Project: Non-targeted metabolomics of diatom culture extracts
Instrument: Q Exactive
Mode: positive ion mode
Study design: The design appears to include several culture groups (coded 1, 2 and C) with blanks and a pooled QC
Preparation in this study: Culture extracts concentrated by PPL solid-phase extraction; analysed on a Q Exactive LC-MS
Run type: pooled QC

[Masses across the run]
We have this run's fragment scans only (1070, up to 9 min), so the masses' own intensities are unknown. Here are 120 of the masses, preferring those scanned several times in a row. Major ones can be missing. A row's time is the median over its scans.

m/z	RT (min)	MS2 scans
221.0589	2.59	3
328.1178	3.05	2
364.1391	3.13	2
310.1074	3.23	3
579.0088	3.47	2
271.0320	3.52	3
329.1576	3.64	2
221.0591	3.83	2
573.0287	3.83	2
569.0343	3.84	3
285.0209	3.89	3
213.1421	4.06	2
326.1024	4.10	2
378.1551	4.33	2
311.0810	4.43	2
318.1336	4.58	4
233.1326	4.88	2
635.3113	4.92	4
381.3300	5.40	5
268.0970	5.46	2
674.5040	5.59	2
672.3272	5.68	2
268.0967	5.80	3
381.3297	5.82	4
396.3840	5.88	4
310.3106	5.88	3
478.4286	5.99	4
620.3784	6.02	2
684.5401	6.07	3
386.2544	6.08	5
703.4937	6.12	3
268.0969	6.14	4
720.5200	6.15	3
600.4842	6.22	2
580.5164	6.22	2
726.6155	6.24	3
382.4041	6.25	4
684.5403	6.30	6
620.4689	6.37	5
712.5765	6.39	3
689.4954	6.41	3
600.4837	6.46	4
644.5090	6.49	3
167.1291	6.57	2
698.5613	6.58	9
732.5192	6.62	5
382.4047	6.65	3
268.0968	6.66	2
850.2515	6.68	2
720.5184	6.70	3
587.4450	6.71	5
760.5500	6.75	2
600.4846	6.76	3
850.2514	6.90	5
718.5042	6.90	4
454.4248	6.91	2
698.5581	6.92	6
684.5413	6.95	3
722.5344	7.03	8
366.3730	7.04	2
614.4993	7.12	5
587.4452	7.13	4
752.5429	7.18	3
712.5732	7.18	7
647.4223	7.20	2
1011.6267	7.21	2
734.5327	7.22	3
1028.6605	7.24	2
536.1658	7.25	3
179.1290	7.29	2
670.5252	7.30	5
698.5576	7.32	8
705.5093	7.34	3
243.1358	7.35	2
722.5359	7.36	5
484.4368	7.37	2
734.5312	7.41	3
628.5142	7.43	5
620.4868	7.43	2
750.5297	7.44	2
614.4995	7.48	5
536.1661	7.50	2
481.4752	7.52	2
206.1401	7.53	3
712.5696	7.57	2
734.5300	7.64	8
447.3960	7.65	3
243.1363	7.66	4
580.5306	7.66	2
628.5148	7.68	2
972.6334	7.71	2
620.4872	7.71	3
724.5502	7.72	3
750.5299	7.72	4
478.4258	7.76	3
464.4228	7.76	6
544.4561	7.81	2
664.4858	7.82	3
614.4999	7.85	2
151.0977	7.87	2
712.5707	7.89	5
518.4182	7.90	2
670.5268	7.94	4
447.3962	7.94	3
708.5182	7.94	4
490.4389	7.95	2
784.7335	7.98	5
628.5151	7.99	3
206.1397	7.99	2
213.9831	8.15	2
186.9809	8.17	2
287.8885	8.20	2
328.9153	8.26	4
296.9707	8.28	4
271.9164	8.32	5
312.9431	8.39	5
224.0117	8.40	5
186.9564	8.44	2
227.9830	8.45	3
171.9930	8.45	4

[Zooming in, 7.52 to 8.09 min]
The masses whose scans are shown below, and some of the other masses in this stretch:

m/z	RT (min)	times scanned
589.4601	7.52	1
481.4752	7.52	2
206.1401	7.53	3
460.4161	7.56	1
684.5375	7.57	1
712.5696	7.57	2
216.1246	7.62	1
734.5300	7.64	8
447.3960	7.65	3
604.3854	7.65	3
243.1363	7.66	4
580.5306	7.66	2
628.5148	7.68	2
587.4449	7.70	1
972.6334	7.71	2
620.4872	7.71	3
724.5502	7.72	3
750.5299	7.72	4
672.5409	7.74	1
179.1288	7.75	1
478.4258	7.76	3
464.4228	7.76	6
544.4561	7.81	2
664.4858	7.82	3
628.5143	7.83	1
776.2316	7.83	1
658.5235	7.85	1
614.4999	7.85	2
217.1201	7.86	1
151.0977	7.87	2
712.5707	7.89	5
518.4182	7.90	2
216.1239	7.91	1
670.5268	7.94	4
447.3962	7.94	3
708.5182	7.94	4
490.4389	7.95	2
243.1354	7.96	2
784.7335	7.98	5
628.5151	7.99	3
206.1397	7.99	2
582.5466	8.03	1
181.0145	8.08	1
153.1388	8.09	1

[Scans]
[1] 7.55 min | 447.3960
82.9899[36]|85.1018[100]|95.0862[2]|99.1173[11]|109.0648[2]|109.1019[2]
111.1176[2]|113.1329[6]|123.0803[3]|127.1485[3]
Tentative composition C26H56O3P+. (p = 0.56).
Possible structures for C26H55O3P [M+H]+ (probability): ditridecyl hydrogen phosphite, CCCCCCCCCCCCCOP(O)OCCCCCCCCCCCCC 21%; didodecyl ethyl phosphite, CCCCCCCCCCCCOP(OCC)OCCCCCCCCCCCC 7%; other 72%
Assigned peaks: 82.9899 H4O3P+; 85.1018 C6H13+; 99.1173 C7H15+; 113.1329 C8H17+

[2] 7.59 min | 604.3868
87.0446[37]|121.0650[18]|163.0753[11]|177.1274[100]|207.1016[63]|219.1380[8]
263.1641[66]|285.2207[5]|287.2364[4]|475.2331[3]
Likely Cc1cc(CCC(=O)OCCOCCOCCOC(=O)CCc2cc(C)c(O)c(C(C)(C)C)c2)cc(C(C)(C)C)c1O (C34H50O8, [M+NH4]+). (p = 0.84).
Possible structures for C34H50O8 [M+NH4]+ (probability): Cc1cc(CCC(=O)OCCOCCOCCOC(=O)CCc2cc(C)c(O)c(C(C)(C)C)c2)cc(C(C)(C)C)c1O 84%; other 16%
Assigned peaks: 87.0446 C4H7O2+; 121.0650 C8H9O+; 163.0753 C10H11O2+; 177.1274 C12H17O+ (*Cc1cc(C)c(O)c(C(C)(C)C)c1); 207.1016 C12H15O3+; 219.1380 C14H19O2+ (*C(=O)CCc1cc(C)c(O)c(C(C)(C)C)c1); 263.1641 C16H23O3+ (*CCOC(=O)CCc1cc(C)c(O)c(C(C)(C)C)c1)

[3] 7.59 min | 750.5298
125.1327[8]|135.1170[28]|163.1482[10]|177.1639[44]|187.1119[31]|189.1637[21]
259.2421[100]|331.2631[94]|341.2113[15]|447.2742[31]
Candidate ion formulas, none certain: C46H72NO7+, score 0.53; C39H77NO10P+, score 0.25. If C46H72NO7+: assigned product ions: 447.2742 C26H39O6+, 341.2113 C22H29O3+, 331.2631 C22H35O2+, 259.2421 C19H31+, 189.1637 C14H21+, 187.1119 C13H15O+, 177.1639 C13H21+, 163.1482 C12H19+, 135.1170 C10H15+, 125.1327 C9H17+. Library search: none.

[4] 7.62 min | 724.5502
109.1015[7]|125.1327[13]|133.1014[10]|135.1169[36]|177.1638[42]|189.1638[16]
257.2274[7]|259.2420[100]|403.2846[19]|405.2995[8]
Tentative composition C45H74NO6+. (p = 0.70).
Assigned peaks: 109.1015 C8H13+; 125.1327 C9H17+; 133.1014 C10H13+; 135.1169 C10H15+; 177.1638 C13H21+; 189.1638 C14H21+; 257.2274 C19H29+; 259.2420 C19H31+; 403.2846 C25H39O4+; 405.2995 C25H41O4+

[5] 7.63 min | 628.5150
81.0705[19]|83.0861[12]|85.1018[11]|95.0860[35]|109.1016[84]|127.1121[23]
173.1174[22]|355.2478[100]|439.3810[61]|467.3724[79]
Tentative composition C36H70NO7+.
Assigned peaks: 81.0705 C6H9+; 83.0861 C6H11+; 85.1018 C6H13+; 95.0860 C7H11+; 109.1016 C8H13+; 127.1121 C8H15O+; 173.1174 C9H17O3+; 355.2478 C20H35O5+; 439.3810 C27H51O4+; 467.3724 C28H51O5+

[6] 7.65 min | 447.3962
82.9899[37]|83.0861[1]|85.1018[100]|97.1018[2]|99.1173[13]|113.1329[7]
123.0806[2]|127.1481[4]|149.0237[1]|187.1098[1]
Tentative composition C26H56O3P+. (p = 0.56).
Possible structures for C26H55O3P [M+H]+ (probability): ditridecyl hydrogen phosphite, CCCCCCCCCCCCCOP(O)OCCCCCCCCCCCCC 21%; didodecyl ethyl phosphite, CCCCCCCCCCCCOP(OCC)OCCCCCCCCCCCC 7%; other 72%
Assigned peaks: 82.9899 H4O3P+; 85.1018 C6H13+; 99.1173 C7H15+; 113.1329 C8H17+; 127.1481 C9H19+

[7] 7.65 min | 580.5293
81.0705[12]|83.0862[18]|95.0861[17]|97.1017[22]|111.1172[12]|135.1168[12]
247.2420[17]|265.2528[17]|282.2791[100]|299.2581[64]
Tentative composition C36H70NO4+. (p = 0.77).
Assigned peaks: 81.0705 C6H9+; 83.0862 C6H11+; 95.0861 C7H11+; 97.1017 C7H13+; 111.1172 C8H15+; 135.1168 C10H15+; 247.2420 C18H31+; 265.2528 C18H33O+; 282.2791 C18H36NO+; 299.2581 C18H35O3+

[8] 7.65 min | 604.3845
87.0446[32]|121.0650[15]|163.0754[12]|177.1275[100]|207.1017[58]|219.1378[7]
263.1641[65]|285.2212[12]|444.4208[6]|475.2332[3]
Likely Cc1cc(CCC(=O)OCCOCCOCCOC(=O)CCc2cc(C)c(O)c(C(C)(C)C)c2)cc(C(C)(C)C)c1O (C34H50O8, [M+NH4]+). (p = 0.83). Class: Benzene and substituted derivatives.
Possible structures for C34H50O8 [M+NH4]+ (probability): Cc1cc(CCC(=O)OCCOCCOCCOC(=O)CCc2cc(C)c(O)c(C(C)(C)C)c2)cc(C(C)(C)C)c1O 83%; other 17%
Assigned peaks: 87.0446 C4H7O2+; 121.0650 C8H9O+; 163.0754 C10H11O2+; 177.1275 C12H17O+ (*Cc1cc(C)c(O)c(C(C)(C)C)c1); 207.1017 C12H15O3+; 219.1378 C14H19O2+ (*C(=O)CCc1cc(C)c(O)c(C(C)(C)C)c1); 263.1641 C16H23O3+ (*CCOC(=O)CCc1cc(C)c(O)c(C(C)(C)C)c1); 285.2212 C20H29O+

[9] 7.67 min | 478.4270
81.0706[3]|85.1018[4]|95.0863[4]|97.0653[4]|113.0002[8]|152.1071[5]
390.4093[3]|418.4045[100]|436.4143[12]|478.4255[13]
Candidate ion formulas, none certain: C30H56NO3+, score 0.68. If C30H56NO3+: assigned ions: 436.4143 C28H54NO2+, 418.4045 C28H52NO+, 152.1071 C9H14NO+, 95.0863 C7H11+, 85.1018 C6H13+. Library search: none.

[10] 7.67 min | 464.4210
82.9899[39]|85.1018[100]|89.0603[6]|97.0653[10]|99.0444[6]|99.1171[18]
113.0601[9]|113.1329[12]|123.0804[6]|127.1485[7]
Fragments with one fitting formula: 127.1485 C9H19+, 113.1329 C8H17+, 113.0601 C6H9O2+, 99.1171 C7H15+, 99.0444 C5H7O2+, 97.0653 C6H9O+, 89.0603 C4H9O2+, 85.1018 C6H13+. No formula scored well. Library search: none.

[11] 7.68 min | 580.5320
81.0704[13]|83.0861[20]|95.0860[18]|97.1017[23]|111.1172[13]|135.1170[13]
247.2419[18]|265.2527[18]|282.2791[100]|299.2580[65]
Tentative composition C36H70NO4+. (p = 0.77).
Assigned peaks: 81.0704 C6H9+; 83.0861 C6H11+; 95.0860 C7H11+; 97.1017 C7H13+; 111.1172 C8H15+; 135.1170 C10H15+; 247.2419 C18H31+; 265.2527 C18H33O+; 282.2791 C18H36NO+; 299.2580 C18H35O3+

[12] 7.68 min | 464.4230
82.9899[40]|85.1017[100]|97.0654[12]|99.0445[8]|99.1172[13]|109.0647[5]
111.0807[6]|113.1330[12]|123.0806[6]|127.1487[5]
Fragments with one fitting formula: 127.1487 C9H19+, 113.1330 C8H17+, 111.0807 C7H11O+, 99.1172 C7H15+, 99.0445 C5H7O2+, 97.0654 C6H9O+, 85.1017 C6H13+. No formula scored well. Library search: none.

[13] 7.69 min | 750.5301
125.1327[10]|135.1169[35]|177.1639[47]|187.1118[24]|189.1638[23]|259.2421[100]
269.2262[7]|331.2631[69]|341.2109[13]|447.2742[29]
Candidate ion formulas, none certain: C46H72NO7+, score 0.63; C39H77NO10P+, score 0.25. If C46H72NO7+: peaks explained: 447.2742 C26H39O6+, 341.2109 C22H29O3+, 331.2631 C22H35O2+, 269.2262 C20H29+, 259.2421 C19H31+, 189.1638 C14H21+, 187.1118 C13H15O+, 177.1639 C13H21+, 135.1169 C10H15+, 125.1327 C9H17+. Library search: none.

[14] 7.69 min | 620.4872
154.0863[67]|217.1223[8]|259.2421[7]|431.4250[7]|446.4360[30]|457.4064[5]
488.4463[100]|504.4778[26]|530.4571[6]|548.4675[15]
Mass differences fit C5H8O4 to 488.4463. Candidate ion formulas, none certain: C37H66NO6+, score 0.55. If C37H66NO6+: peaks explained: 548.4675 C34H62NO4+, 530.4571 C34H60NO3+, 504.4778 C33H62NO2+, 488.4463 C32H58NO2+, 457.4064 C31H53O2+, 446.4360 C30H56NO+, 431.4250 C30H55O+, 259.2421 C19H31+, 217.1223 C14H17O2+, 154.0863 C8H12NO2+. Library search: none.

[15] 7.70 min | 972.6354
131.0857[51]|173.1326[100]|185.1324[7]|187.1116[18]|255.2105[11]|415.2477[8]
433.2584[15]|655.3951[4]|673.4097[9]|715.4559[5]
Fragments with one fitting formula: 173.1326 C13H17+, 131.0857 C10H11+. No formula scored well. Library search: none.

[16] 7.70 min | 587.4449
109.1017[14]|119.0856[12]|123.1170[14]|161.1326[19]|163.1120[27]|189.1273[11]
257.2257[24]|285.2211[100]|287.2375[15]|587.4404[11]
Candidate ion formulas, none certain: C40H59O3+, score 0.56. If C40H59O3+: fragments: 287.2375 C20H31O+, 285.2211 C20H29O+, 189.1273 C13H17O+, 163.1120 C11H15O+, 161.1326 C12H17+, 123.1170 C9H15+, 119.0856 C9H11+, 109.1017 C8H13+. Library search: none.

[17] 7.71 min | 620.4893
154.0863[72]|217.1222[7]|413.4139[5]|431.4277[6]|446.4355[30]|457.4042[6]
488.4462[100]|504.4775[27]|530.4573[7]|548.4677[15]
Mass differences fit C5H8O4 to 488.4462. Candidate ion formulas, none certain: C37H66NO6+, score 0.86. The first would be C37H62O6 as [M+NH4]+. If C37H66NO6+: assigned product ions: 548.4677 C34H62NO4+, 530.4573 C34H60NO3+, 504.4775 C33H62NO2+, 488.4462 C32H58NO2+, 457.4042 C31H53O2+, 446.4355 C30H56NO+, 431.4277 C30H55O+, 413.4139 C30H53+, 217.1222 C14H17O2+, 154.0863 C8H12NO2+. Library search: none.

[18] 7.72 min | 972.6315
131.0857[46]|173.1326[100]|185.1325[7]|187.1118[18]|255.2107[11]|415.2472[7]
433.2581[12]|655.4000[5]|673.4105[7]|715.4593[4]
Fragments with one fitting formula: 173.1326 C13H17+, 131.0857 C10H11+. No formula scored well. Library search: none.

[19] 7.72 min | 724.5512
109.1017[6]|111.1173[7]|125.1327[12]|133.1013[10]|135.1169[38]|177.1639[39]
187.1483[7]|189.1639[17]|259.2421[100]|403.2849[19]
Tentative composition C45H74NO6+. (p = 0.70).
Assigned peaks: 109.1017 C8H13+; 111.1173 C8H15+; 125.1327 C9H17+; 133.1013 C10H13+; 135.1169 C10H15+; 177.1639 C13H21+; 187.1483 C14H19+; 189.1639 C14H21+; 259.2421 C19H31+; 403.2849 C25H39O4+

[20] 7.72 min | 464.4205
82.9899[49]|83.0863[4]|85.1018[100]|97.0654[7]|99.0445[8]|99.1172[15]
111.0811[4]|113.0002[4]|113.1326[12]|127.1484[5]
Fragments with one fitting formula: 113.1326 C8H17+, 99.1172 C7H15+, 99.0445 C5H7O2+, 97.0654 C6H9O+, 85.1018 C6H13+. No formula scored well. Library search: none.

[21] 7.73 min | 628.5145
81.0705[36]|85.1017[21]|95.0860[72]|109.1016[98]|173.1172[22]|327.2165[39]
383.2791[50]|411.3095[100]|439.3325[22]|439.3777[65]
Tentative composition C36H70NO7+. (p = 0.70).
Assigned peaks: 81.0705 C6H9+; 85.1017 C6H13+; 95.0860 C7H11+; 109.1016 C8H13+; 173.1172 C9H17O3+; 327.2165 C18H31O5+; 383.2791 C22H39O5+; 439.3325 C25H45NO5+•; 439.3777 C27H51O4+

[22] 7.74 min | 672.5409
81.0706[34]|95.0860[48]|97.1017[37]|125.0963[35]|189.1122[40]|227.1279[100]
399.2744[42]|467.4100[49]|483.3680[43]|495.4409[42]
Tentative composition C38H74NO8+.
Assigned peaks: 81.0706 C6H9+; 95.0860 C7H11+; 97.1017 C7H13+; 125.0963 C8H13O+; 189.1122 C9H17O4+; 227.1279 C12H19O4+; 399.2744 C22H39O6+; 467.4100 C29H55O4+; 483.3680 C28H51O6+; 495.4409 C31H59O4+

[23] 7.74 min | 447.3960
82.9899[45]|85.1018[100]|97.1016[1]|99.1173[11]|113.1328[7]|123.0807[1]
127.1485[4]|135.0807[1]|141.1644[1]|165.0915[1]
Tentative composition C26H56O3P+. (p = 0.56).
Possible structures for C26H55O3P [M+H]+ (probability): ditridecyl hydrogen phosphite, CCCCCCCCCCCCCOP(O)OCCCCCCCCCCCCC 21%; didodecyl ethyl phosphite, CCCCCCCCCCCCOP(OCC)OCCCCCCCCCCCC 7%; other 72%
Assigned peaks: 82.9899 H4O3P+; 85.1018 C6H13+; 99.1173 C7H15+; 113.1328 C8H17+

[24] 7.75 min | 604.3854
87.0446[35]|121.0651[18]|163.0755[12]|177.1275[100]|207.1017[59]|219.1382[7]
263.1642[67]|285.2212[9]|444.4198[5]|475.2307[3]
Likely Cc1cc(CCC(=O)OCCOCCOCCOC(=O)CCc2cc(C)c(O)c(C(C)(C)C)c2)cc(C(C)(C)C)c1O (C34H50O8, [M+NH4]+). (p = 0.84). Class: Benzene and substituted derivatives.
Possible structures for C34H50O8 [M+NH4]+ (probability): Cc1cc(CCC(=O)OCCOCCOCCOC(=O)CCc2cc(C)c(O)c(C(C)(C)C)c2)cc(C(C)(C)C)c1O 84%; other 16%
Assigned peaks: 87.0446 C4H7O2+; 121.0651 C8H9O+; 163.0755 C10H11O2+; 177.1275 C12H17O+ (*Cc1cc(C)c(O)c(C(C)(C)C)c1); 207.1017 C12H15O3+; 219.1382 C14H19O2+ (*C(=O)CCc1cc(C)c(O)c(C(C)(C)C)c1); 263.1642 C16H23O3+ (*CCOC(=O)CCc1cc(C)c(O)c(C(C)(C)C)c1); 285.2212 C20H29O+

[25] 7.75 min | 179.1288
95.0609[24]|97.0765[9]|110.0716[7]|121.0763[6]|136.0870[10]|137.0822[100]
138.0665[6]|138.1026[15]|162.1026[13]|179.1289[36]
The ion is C9H15N4+. (p = 0.99).
Assigned peaks: 95.0609 C5H7N2+ (C4H8N2 lost); 97.0765 C5H9N2+ (C4H6N2 lost); 110.0716 C5H8N3+ (C4H7N lost); 121.0763 C7H9N2+ (C2H6N2 lost); 136.0870 C7H10N3+ (C2H5N lost); 137.0822 C6H9N4+ (C3H6 lost); 138.1026 C7H12N3+ (C2H3N lost); 162.1026 C9H12N3+ (NH3 lost); 179.1289 C9H15N4+ precursor

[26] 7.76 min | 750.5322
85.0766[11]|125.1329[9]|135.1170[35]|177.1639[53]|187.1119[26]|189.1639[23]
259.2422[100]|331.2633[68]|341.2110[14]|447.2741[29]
Fragments with one fitting formula: 135.1170 C10H15+, 125.1329 C9H17+, 85.0766 C4H9N2+. Candidate ion formulas, none certain: C46H72NO7+, score 0.20. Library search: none.

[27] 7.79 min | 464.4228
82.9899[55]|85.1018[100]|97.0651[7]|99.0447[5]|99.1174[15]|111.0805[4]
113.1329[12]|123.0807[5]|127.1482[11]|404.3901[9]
Fragments with one fitting formula: 127.1482 C9H19+, 113.1329 C8H17+, 99.1174 C7H15+, 99.0447 C5H7O2+, 97.0651 C6H9O+, 85.1018 C6H13+. No formula scored well. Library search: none.

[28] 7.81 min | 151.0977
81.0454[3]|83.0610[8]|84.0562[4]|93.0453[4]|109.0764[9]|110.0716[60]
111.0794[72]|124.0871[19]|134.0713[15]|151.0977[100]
The ion is C7H11N4+. (p = 0.99).
Assigned peaks: 81.0454 C4H5N2+ (C3H6N2 lost); 83.0610 C4H7N2+ (C3H4N2 lost); 84.0562 C3H6N3+ (C4H5N lost); 93.0453 C5H5N2+ (C2H6N2 lost); 109.0764 C6H9N2+ (CH2N2 lost); 110.0716 C5H8N3+ (C2H3N lost); 124.0871 C6H10N3+ (HCN lost); 134.0713 C7H8N3+ (NH3 lost); 151.0977 C7H11N4+ precursor

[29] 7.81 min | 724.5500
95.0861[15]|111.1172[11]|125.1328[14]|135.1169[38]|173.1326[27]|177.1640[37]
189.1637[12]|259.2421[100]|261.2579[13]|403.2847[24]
Tentative composition C45H74NO6+. (p = 0.70).
Assigned peaks: 95.0861 C7H11+; 111.1172 C8H15+; 125.1328 C9H17+; 135.1169 C10H15+; 173.1326 C13H17+; 177.1640 C13H21+; 189.1637 C14H21+; 259.2421 C19H31+; 261.2579 C19H33+; 403.2847 C25H39O4+

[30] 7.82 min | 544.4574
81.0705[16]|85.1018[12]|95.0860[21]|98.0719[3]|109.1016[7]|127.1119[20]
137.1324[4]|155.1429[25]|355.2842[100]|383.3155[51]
Ion C31H62NO6+, likely [M+NH4]+ of C31H58O6; structure open. (p = 0.96). Class: Glycerolipids.
Assigned peaks: 81.0705 C6H9+; 85.1018 C6H13+; 95.0860 C7H11+; 109.1016 C8H13+; 127.1119 C8H15O+; 137.1324 C10H17+; 155.1429 C10H19O+; 355.2842 C21H39O4+; 383.3155 C23H43O4+

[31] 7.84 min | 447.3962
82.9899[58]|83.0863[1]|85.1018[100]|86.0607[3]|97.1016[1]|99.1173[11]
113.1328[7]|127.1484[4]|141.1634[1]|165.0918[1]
Tentative composition C26H56O3P+. (p = 0.56).
Possible structures for C26H55O3P [M+H]+ (probability): ditridecyl hydrogen phosphite, CCCCCCCCCCCCCOP(O)OCCCCCCCCCCCCC 21%; didodecyl ethyl phosphite, CCCCCCCCCCCCOP(OCC)OCCCCCCCCCCCC 7%; other 72%
Assigned peaks: 82.9899 H4O3P+; 85.1018 C6H13+; 99.1173 C7H15+; 113.1328 C8H17+; 127.1484 C9H19+

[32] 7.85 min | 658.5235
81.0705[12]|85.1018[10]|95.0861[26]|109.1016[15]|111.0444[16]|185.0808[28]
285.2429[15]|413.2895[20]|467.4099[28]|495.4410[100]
Ion C37H72NO8+, likely [M+NH4]+ of C37H68O8; structure open. (p = 0.89). Class: Glycerolipids.
Assigned peaks: 81.0705 C6H9+; 85.1018 C6H13+; 95.0861 C7H11+; 109.1016 C8H13+; 111.0444 C6H7O2+; 185.0808 C9H13O4+; 285.2429 C17H33O3+; 413.2895 C23H41O6+; 467.4099 C29H55O4+; 495.4410 C31H59O4+

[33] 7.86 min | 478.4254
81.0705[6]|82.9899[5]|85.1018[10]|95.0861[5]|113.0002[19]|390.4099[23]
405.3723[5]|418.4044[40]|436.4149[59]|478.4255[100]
Tentative composition C30H56NO3+. (p = 0.66).
Assigned peaks: 81.0705 C6H9+; 85.1018 C6H13+; 95.0861 C7H11+; 390.4099 C27H52N+ (C3H4O3 lost); 405.3723 C27H49O2+ (C3H7NO lost); 418.4044 C28H52NO+ (C2H4O2 lost); 436.4149 C28H54NO2+ (C2H2O lost); 478.4255 C30H56NO3+ precursor

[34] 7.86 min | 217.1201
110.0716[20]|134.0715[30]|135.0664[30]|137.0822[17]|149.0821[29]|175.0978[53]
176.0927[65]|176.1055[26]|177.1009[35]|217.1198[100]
Tentative composition C10H13N6+. (p = 0.74).
Assigned peaks: 110.0716 C5H8N3+; 134.0715 C7H8N3+ (C3H5N3 lost); 135.0664 C6H7N4+ (C4H6N2 lost); 137.0822 C6H9N4+ (C4H4N2 lost); 149.0821 C7H9N4+ (C3H4N2 lost); 175.0978 C9H11N4+ (CH2N2 lost); 176.0927 C8H10N5+ (C2H3N lost); 176.1055 C9H12N4+•; 177.1009 C8H11N5+•; 217.1198 C10H13N6+ precursor

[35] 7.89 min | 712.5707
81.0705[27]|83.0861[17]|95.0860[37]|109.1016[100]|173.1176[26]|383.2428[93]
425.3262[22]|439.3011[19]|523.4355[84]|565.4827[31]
Tentative composition C41H78NO8+.
Assigned peaks: 81.0705 C6H9+; 83.0861 C6H11+; 95.0860 C7H11+; 109.1016 C8H13+; 173.1176 C9H17O3+; 383.2428 C21H35O6+; 425.3262 C25H45O5+; 523.4355 C32H59O5+; 565.4827 C35H65O5+

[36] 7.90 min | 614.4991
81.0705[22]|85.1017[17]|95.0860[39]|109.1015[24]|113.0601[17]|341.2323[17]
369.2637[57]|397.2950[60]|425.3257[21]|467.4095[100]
Tentative composition C35H68NO7+.
Assigned peaks: 81.0705 C6H9+; 85.1017 C6H13+; 95.0860 C7H11+; 109.1015 C8H13+; 113.0601 C6H9O2+; 341.2323 C19H33O5+; 369.2637 C21H37O5+; 397.2950 C23H41O5+; 425.3257 C25H45O5+; 467.4095 C29H55O4+

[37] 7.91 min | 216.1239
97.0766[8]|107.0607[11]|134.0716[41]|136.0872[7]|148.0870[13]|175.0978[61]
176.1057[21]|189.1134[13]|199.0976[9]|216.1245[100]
The ion is C11H14N5+. (p = 1.00).
Assigned peaks: 97.0766 C5H9N2+; 107.0607 C6H7N2+; 134.0716 C7H8N3+ (C4H6N2 lost); 136.0872 C7H10N3+ (C4H4N2 lost); 148.0870 C8H10N3+ (C3H4N2 lost); 175.0978 C9H11N4+ (C2H3N lost); 176.1057 C9H12N4+•; 189.1134 C10H13N4+ (HCN lost); 199.0976 C11H11N4+ (NH3 lost); 216.1245 C11H14N5+ precursor

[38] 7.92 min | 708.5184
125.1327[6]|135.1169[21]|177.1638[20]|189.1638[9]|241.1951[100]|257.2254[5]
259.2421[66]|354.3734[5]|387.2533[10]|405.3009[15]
Candidate ion formulas, none certain: C37H75NO9P+, score 0.77; C44H70NO6+, score 0.12. The first would be C37H74NO9P as [M+H]+. If C37H75NO9P+: assigned product ions: 354.3734 C23H48NO+, 259.2421 C19H31+, 241.1951 C18H25+, 189.1638 C14H21+, 177.1638 C13H21+, 135.1169 C10H15+, 125.1327 C9H17+. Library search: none.

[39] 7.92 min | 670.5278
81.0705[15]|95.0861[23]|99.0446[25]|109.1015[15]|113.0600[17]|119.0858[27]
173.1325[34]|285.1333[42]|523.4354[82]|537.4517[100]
Tentative composition C38H72NO8+.
Assigned peaks: 81.0705 C6H9+; 95.0861 C7H11+; 99.0446 C5H7O2+; 109.1015 C8H13+; 113.0600 C6H9O2+; 119.0858 C9H11+; 173.1325 C13H17+; 285.1333 C14H21O6+; 523.4354 C32H59O5+; 537.4517 C33H61O5+

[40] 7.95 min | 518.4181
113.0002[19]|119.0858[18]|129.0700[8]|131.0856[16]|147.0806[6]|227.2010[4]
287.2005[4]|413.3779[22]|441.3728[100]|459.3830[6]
Tentative composition C32H56NO4+. The call may need more than this one scan. (p = 0.64).
Assigned peaks: 119.0858 C9H11+; 129.0700 C10H9+; 131.0856 C10H11+; 147.0806 C10H11O+; 413.3779 C29H49O+; 441.3728 C30H49O2+ (C2H7NO2 lost); 459.3830 C30H51O3+ (C2H5NO lost)

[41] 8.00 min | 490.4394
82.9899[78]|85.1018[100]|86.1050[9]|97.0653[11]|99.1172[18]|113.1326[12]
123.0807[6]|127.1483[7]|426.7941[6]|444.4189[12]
Fragments with one fitting formula: 127.1483 C9H19+, 123.0807 C8H11O+, 113.1326 C8H17+, 99.1172 C7H15+, 97.0653 C6H9O+, 85.1018 C6H13+. No formula scored well. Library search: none.

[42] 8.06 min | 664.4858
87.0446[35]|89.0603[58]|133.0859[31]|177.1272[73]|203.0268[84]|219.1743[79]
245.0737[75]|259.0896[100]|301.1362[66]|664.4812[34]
Fragments with one fitting formula: 89.0603 C4H9O2+, 87.0446 C4H7O2+. Often a marker: 89.0603 (polyethylene glycol unit); isomers are possible. No formula scored well. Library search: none.

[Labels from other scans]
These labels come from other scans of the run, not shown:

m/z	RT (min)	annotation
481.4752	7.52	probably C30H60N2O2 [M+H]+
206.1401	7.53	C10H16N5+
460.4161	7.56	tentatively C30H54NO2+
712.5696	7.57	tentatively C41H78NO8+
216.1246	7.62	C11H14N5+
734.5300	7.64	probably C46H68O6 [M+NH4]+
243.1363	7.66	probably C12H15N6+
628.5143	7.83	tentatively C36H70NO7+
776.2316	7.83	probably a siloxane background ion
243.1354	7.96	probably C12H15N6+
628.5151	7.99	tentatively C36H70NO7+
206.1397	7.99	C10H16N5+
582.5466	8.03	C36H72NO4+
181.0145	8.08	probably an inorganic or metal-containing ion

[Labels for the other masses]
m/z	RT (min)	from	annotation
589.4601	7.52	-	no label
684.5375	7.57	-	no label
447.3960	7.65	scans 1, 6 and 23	tentatively C26H56O3P+
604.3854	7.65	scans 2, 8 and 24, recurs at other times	likely Cc1cc(CCC(=O)OCCOCCOCCOC(=O)CCc2cc(C)c(O)c(C(C)(C)C)c2)cc(C(C)(C)C)c1O, C34H50O8 [M+NH4]+, usually a lab contaminant (perhaps background, or a peak's tail)
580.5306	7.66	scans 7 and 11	tentatively C36H70NO4+
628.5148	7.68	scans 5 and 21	tentatively C36H70NO7+
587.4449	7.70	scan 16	no label
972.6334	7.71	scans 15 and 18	no label
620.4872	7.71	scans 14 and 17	no label
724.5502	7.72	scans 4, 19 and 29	tentatively C45H74NO6+
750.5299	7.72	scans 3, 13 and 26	no label
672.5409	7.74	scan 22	tentatively C38H74NO8+
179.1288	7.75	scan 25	C9H15N4+
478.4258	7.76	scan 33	tentatively C30H56NO3+
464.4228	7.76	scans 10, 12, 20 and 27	no label
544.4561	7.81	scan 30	probably C31H58O6 [M+NH4]+
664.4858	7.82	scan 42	no label
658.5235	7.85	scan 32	probably C37H68O8 [M+NH4]+
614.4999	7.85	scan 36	tentatively C35H68NO7+
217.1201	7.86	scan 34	tentatively C10H13N6+
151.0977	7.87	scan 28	C7H11N4+
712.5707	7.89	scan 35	tentatively C41H78NO8+
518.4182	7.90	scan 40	tentatively C32H56NO4+
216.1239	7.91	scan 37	C11H14N5+
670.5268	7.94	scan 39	tentatively C38H72NO8+
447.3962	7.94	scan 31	tentatively C26H56O3P+
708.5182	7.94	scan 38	no label
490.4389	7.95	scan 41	no label
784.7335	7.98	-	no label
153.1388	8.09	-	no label